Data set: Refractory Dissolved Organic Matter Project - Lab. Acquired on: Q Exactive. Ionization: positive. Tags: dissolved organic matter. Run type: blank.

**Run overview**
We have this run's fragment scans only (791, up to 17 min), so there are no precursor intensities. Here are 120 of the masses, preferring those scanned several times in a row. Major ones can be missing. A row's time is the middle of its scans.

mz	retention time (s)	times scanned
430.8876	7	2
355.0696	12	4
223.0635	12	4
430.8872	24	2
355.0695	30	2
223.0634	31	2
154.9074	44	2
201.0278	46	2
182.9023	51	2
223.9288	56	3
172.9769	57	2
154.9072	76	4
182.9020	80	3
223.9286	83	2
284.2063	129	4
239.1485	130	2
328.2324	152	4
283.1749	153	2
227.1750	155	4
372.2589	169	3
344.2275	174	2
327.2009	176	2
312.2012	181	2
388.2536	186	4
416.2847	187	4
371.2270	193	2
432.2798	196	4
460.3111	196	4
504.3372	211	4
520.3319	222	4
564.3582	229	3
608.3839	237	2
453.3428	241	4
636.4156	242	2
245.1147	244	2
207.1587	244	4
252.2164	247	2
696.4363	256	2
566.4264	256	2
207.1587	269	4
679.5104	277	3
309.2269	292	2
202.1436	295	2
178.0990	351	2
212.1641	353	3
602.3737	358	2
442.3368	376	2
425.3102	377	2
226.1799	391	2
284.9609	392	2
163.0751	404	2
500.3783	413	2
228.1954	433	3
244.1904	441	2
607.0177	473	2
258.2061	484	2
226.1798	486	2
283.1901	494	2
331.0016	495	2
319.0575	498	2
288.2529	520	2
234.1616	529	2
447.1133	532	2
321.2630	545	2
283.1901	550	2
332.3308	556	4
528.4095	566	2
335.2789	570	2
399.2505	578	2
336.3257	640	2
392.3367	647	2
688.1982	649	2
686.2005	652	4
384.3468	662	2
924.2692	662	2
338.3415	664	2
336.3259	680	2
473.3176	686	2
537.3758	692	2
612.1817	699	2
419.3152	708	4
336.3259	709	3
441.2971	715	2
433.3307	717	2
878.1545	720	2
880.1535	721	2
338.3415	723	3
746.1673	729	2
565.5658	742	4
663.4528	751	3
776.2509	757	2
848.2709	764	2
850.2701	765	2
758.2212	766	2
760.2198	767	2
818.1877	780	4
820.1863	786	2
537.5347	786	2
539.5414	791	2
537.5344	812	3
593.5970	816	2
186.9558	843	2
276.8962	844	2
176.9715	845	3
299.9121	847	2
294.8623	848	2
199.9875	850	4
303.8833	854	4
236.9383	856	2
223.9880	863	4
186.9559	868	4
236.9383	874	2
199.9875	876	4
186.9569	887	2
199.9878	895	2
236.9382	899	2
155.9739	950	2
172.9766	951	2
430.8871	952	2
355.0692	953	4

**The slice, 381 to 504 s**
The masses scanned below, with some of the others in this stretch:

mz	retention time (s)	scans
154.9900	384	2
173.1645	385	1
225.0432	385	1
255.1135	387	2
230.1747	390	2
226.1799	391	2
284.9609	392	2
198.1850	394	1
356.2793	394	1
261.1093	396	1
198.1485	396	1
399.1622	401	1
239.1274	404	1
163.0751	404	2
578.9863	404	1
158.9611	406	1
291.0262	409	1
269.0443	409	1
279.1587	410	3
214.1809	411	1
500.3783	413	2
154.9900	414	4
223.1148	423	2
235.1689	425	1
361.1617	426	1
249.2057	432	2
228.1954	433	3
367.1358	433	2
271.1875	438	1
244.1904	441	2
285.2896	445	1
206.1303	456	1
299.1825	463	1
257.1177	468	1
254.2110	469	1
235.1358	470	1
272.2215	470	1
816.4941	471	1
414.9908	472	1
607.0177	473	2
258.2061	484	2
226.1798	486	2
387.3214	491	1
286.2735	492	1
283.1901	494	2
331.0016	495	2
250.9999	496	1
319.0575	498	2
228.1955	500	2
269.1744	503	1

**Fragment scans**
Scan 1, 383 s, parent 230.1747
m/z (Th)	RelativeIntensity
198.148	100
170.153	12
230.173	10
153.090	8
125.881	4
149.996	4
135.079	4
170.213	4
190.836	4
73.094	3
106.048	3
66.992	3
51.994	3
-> Ion C12H24NO3+, likely [M+H]+ of C12H23NO3; structure open.
Peaks: 230.173 = C12H24NO3+ precursor; 198.148 = C11H20NO2+; 170.153 = C10H20NO+; 153.090 = C9H13O2+; 135.079 = C9H11O+

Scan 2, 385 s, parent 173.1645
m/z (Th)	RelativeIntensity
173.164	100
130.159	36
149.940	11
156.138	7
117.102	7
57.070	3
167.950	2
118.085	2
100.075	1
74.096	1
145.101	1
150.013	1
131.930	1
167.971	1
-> Tentatively 1,1-dibutylurea, CCCCN(CCCC)C(N)=O (C9H20N2O, [M+H]+). Class: Organic carbonic acids and derivatives.
Peaks: 173.164 = C9H21N2O+ precursor; 156.138 = C9H18NO+; 130.159 = C8H20N+; 117.102 = C5H13N2O+; 57.070 = C4H9+
Ranked candidates for C9H20N2O [M+H]+: 51% 1,1-dibutylurea, CCCCN(CCCC)C(N)=O; 49% none of these

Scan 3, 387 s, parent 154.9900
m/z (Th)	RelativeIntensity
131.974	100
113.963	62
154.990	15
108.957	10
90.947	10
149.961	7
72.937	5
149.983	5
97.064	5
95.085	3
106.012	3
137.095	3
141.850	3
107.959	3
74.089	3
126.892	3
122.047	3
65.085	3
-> Reads as inorganic or metal-containing ion.

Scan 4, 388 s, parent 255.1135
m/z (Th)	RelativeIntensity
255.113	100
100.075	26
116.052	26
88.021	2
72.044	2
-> Tentatively diethylcarbamothioyl N,N-diethylcarbamate, CCN(CC)C(=O)OC(=S)N(CC)CC (C10H20N2O2S, [M+Na]+).
Peaks: 255.113 = C10H20N2NaO2S+ precursor; 116.052 = C5H10NS+; 100.075 = C5H10NO+; 88.021 = C3H6NS+; 72.044 = C3H6NO+

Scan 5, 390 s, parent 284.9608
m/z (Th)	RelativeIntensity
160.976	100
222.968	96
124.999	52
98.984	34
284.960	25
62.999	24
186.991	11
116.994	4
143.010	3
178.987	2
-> [M+H]+, C6H12Cl3O4P, O=P(OCCCl)(OCCCl)OCCCl, Tris(2-chloroethyl) phosphate [level 2]

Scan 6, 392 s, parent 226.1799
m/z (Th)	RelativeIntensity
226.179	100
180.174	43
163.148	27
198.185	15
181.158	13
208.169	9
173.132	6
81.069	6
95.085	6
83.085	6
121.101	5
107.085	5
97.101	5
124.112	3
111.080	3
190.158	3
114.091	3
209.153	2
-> The ion is C13H24NO2+.
Peaks: 226.179 = C13H24NO2+ precursor; 209.153 = C13H21O2+; 208.169 = C13H22NO+; 198.185 = C12H24NO+; 190.158 = C13H20N+; 181.158 = C12H21O+; 180.174 = C12H22N+; 173.132 = C13H17+; 163.148 = C12H19+; 124.112 = C8H14N+; 121.101 = C9H13+; 114.091 = C6H12NO+; 111.080 = C7H11O+; 107.085 = C8H11+; 97.101 = C7H13+; 95.085 = C7H11+; 83.085 = C6H11+; 81.069 = C6H9+

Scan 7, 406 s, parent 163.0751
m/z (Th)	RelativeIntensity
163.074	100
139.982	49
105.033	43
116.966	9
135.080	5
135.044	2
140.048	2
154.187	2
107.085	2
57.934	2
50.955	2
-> The ion is C10H11O2+.

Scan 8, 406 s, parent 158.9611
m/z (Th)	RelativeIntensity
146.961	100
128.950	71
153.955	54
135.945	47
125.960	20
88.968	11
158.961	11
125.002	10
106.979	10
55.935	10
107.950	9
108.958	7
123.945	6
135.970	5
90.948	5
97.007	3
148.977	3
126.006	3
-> Reads as inorganic or metal-containing ion.

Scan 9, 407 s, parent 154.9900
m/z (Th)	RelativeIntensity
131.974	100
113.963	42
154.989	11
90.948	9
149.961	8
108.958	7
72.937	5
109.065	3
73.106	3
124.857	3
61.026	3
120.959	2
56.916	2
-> Reads as inorganic or metal-containing ion.

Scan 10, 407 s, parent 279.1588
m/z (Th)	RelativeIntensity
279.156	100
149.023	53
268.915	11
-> Ion C16H23O4+, likely [M+H]+ of C16H22O4; structure open. This scan alone may not settle the call.
Peaks: 279.156 = C16H23O4+ precursor; 149.023 = C8H5O3+
Ranked candidates for C16H22O4 [M+H]+: 9% Octyl hydrogen phthalate, CCCCCCCCOC(=O)c1ccccc1C(=O)O; 5% Diisobutyl phthalate, CC(C)COC(=O)c1ccccc1C(=O)OCC(C)C; 4% Dibutyl phthalate, CCCCOC(=O)c1ccccc1C(=O)OCCCC; 82% none of these

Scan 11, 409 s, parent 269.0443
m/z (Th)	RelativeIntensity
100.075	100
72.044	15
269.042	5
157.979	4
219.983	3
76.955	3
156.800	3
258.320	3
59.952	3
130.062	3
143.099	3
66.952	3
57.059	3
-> Low-mass fragments fit 100.075 C5H10NO+, 72.044 C3H6NO+. No confident formula. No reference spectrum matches.

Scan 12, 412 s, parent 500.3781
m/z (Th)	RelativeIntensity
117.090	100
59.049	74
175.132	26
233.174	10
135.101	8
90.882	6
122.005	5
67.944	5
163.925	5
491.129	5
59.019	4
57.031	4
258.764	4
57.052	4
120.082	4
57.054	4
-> Tentatively PPG (8), CC(O)COC(C)COC(C)COC(C)COC(C)COC(C)COC(C)COC(C)CO (C24H50O9, [M+NH4]+). Class: Organooxygen compounds.
Peaks: 233.174 = C12H25O4+; 175.132 = C9H19O3+; 135.101 = C6H15O3+; 117.090 = C6H13O2+; 59.049 = C3H7O+
Ranked candidates for C24H50O9 [M+NH4]+: 70% PPG (8), CC(O)COC(C)COC(C)COC(C)COC(C)COC(C)COC(C)COC(C)CO; 6% CC(O)COC(C)COC(C)COC(C)COCC(C)OCC(C)OCC(C)OCC(C)O; 24% none of these

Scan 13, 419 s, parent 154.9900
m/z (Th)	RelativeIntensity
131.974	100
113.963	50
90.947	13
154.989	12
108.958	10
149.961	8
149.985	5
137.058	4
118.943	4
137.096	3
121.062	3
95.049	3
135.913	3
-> Reads as inorganic or metal-containing ion.

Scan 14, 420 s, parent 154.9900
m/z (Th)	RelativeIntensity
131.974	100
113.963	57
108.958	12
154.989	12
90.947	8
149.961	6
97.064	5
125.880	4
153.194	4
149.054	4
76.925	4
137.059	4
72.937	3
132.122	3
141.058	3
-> Reads as inorganic or metal-containing ion.

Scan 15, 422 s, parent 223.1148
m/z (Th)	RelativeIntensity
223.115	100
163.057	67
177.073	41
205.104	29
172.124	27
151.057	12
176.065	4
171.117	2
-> The ion is C13H19OS+. Class: Thiophenols.
Peaks: 223.115 = C13H19OS+ precursor; 205.104 = C13H17S+; 177.073 = C11H13S+; 172.124 = C13H16+•; 163.057 = C10H11S+; 151.057 = C9H11S+

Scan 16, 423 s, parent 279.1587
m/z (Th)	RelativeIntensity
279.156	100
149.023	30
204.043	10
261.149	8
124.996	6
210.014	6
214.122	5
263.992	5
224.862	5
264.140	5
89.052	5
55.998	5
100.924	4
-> Ion C16H23O4+, likely [M+H]+ of C16H22O4; structure open.

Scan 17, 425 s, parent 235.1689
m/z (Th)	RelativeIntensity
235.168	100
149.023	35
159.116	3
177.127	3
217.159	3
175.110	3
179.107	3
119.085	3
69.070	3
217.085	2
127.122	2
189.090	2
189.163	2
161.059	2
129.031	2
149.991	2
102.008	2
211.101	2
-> The ion is C15H23O2+.

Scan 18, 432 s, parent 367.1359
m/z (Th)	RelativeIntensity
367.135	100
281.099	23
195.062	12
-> The ion is C16H24NaO8+.
Peaks: 367.135 = C16H24NaO8+ precursor; 281.099 = C12H18NaO6+; 195.062 = C8H12NaO4+

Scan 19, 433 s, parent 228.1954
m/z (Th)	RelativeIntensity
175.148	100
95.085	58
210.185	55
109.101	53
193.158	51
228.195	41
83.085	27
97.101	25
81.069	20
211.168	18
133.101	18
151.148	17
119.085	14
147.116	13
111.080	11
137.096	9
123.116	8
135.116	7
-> The ion is C13H26NO2+.
Peaks: 228.195 = C13H26NO2+ precursor; 211.168 = C13H23O2+; 210.185 = C13H24NO+; 193.158 = C13H21O+; 175.148 = C13H19+; 151.148 = C11H19+; 147.116 = C11H15+; 135.116 = C10H15+; 133.101 = C10H13+; 123.116 = C9H15+; 119.085 = C9H11+; 111.080 = C7H11O+; 109.101 = C8H13+; 97.101 = C7H13+; 95.085 = C7H11+; 83.085 = C6H11+; 81.069 = C6H9+

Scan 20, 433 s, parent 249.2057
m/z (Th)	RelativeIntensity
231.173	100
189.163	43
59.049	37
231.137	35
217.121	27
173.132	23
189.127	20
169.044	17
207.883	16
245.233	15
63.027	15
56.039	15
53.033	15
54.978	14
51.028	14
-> Best ion formula, uncertain: C13H29O4+. This spectrum alone may not be enough to confirm it.

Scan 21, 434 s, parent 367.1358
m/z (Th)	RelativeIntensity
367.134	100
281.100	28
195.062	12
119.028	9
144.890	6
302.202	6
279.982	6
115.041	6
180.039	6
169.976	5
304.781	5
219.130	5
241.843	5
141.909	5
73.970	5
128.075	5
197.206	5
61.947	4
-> Best ion formula, uncertain: C16H24NaO8+.

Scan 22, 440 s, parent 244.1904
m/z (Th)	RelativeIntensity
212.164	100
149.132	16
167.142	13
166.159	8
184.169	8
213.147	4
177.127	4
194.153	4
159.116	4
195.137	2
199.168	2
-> Ion C13H26NO3+, likely [M+H]+ of C13H25NO3; structure open. Class: Fatty Acyls.
Peaks: 213.147 = C12H21O3+; 212.164 = C12H22NO2+; 184.169 = C11H22NO+; 167.142 = C11H19O+; 166.159 = C11H20N+; 149.132 = C11H17+

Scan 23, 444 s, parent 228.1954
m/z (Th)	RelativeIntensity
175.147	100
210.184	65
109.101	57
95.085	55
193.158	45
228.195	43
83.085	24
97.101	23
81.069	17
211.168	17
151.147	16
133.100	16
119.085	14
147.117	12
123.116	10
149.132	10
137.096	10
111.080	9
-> The ion is C13H26NO2+. Class: Fatty Acyls.
Peaks: 228.195 = C13H26NO2+ precursor; 211.168 = C13H23O2+; 210.184 = C13H24NO+; 193.158 = C13H21O+; 175.147 = C13H19+; 151.147 = C11H19+; 149.132 = C11H17+; 147.117 = C11H15+; 133.100 = C10H13+; 123.116 = C9H15+; 119.085 = C9H11+; 111.080 = C7H11O+; 109.101 = C8H13+; 97.101 = C7H13+; 95.085 = C7H11+; 83.085 = C6H11+; 81.069 = C6H9+

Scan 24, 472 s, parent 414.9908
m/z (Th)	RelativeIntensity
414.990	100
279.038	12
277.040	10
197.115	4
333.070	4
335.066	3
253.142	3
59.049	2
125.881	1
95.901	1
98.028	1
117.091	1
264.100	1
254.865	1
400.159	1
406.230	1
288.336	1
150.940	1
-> Low-mass fragments fit 117.091 C6H13O2+, 59.049 C3H7O+. No confident formula. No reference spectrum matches.

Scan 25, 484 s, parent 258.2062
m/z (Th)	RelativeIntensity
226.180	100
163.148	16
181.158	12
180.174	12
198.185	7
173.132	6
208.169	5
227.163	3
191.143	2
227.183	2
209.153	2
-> Ion C14H28NO3+, likely [M+H]+ of C14H27NO3; structure open.
Peaks: 226.180 = C13H24NO2+; 208.169 = C13H22NO+; 198.185 = C12H24NO+; 181.158 = C12H21O+; 180.174 = C12H22N+; 173.132 = C13H17+; 163.148 = C12H19+
Ranked candidates for C14H27NO3 [M+H]+: 9% COC(=O)CCCCCCCCCCCC(N)=O (in silico); 3% 14-amino-14-oxotetradecanoic acid, NC(=O)CCCCCCCCCCCCC(=O)O (in silico); 88% none of these

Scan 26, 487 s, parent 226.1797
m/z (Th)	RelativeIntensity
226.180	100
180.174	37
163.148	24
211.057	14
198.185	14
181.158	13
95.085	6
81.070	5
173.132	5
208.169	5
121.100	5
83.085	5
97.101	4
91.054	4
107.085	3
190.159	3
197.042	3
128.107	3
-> The ion is C13H24NO2+.
Peaks: 226.180 = C13H24NO2+ precursor; 208.169 = C13H22NO+; 198.185 = C12H24NO+; 190.159 = C13H20N+; 181.158 = C12H21O+; 180.174 = C12H22N+; 173.132 = C13H17+; 163.148 = C12H19+; 128.107 = C7H14NO+; 121.100 = C9H13+; 107.085 = C8H11+; 97.101 = C7H13+; 95.085 = C7H11+; 91.054 = C7H7+; 83.085 = C6H11+; 81.070 = C6H9+

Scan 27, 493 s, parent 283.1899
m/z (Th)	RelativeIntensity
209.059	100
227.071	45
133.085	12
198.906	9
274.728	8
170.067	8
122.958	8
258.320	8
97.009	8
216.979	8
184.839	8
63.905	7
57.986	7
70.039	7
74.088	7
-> The ion is C16H27O4+. This scan alone may not settle the call.

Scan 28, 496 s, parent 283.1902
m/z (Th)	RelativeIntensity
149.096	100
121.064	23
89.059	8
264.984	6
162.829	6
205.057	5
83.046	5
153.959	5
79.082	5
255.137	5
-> Ion C16H27O4+, likely [M+H]+ of C16H26O4; structure open.
Peaks: 149.096 = C10H13O+; 121.064 = C8H9O+

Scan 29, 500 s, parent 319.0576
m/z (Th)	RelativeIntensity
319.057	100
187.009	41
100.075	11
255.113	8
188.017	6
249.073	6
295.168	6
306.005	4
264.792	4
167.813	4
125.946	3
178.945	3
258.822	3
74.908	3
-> Ion C10H20N2NaO2S3+, likely [M+Na]+ of C10H20N2O2S3; structure open.
Peaks: 319.057 = C10H20N2NaO2S3+ precursor; 255.113 = C10H20N2NaO2S+; 188.017 = C5H11NNaOS2+; 125.946 = C4NS2+; 100.075 = C5H10NO+
Ranked candidates for C10H20N2O2S3 [M+Na]+: 20% CCN(CC)C(=O)SSSC(=O)N(CC)CC (in silico); 80% none of these

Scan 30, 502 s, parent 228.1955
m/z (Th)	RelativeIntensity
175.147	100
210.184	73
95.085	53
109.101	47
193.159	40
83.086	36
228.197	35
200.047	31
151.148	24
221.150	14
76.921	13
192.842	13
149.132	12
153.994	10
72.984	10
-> Ion C13H26NO2+, likely [M+H]+ of C13H25NO2; structure open.
Peaks: 228.197 = C13H26NO2+ precursor; 210.184 = C13H24NO+; 193.159 = C13H21O+; 175.147 = C13H19+; 151.148 = C11H19+; 149.132 = C11H17+; 109.101 = C8H13+; 95.085 = C7H11+; 83.086 = C6H11+
Ranked candidates for C13H25NO2 [M+H]+: 35% 13-aminotridec-8-enoic acid, NCCCCC=CCCCCCCC(=O)O; 65% none of these

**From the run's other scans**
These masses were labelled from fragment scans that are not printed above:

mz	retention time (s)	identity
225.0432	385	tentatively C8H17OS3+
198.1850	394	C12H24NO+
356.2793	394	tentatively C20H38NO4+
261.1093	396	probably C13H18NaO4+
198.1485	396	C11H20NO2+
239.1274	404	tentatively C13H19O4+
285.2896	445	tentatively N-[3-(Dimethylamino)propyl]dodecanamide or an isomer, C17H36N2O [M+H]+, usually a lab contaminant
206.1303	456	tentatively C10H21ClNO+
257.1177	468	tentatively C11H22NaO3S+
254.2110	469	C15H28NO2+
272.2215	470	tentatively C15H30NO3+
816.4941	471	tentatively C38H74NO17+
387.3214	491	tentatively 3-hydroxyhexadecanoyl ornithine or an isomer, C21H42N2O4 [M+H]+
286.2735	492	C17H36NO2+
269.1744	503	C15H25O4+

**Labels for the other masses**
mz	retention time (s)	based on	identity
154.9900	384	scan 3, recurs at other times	probably an inorganic or metal-containing ion (perhaps background, or a peak's tail)
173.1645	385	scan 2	tentatively 1,1-dibutylurea, C9H20N2O [M+H]+
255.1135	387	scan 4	tentatively diethylcarbamothioyl N,N-diethylcarbamate, C10H20N2O2S [M+Na]+
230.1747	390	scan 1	probably C12H23NO3 [M+H]+
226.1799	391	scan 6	C13H24NO2+
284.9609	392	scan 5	putatively Tris(2-chloroethyl) phosphate, C6H12Cl3O4P [M+H]+, usually a lab contaminant
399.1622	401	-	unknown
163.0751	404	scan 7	probably C10H11O2+
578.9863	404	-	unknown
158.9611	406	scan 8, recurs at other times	probably an inorganic or metal-containing ion (perhaps background, or a peak's tail)
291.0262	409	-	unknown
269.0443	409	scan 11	unknown
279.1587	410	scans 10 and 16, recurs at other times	probably C16H22O4 [M+H]+ (perhaps background, or a peak's tail)
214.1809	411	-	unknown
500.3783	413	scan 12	tentatively PPG (8), C24H50O9 [M+NH4]+, usually a lab contaminant
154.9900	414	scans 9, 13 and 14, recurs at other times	probably an inorganic or metal-containing ion (perhaps background, or a peak's tail)
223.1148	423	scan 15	C13H19OS+
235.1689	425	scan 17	probably C15H23O2+
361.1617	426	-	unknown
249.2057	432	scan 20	tentatively C13H29O4+
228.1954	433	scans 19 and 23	C13H26NO2+
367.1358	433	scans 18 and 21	C16H24NaO8+
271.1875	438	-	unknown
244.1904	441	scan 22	probably C13H25NO3 [M+H]+
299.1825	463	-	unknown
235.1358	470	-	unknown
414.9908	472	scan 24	unknown
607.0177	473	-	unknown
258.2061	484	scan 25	probably C14H27NO3 [M+H]+
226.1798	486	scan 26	C13H24NO2+
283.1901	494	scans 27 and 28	probably C16H26O4 [M+H]+
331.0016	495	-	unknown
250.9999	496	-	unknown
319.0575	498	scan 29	probably C10H20N2O2S3 [M+Na]+
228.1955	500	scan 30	probably C13H25NO2 [M+H]+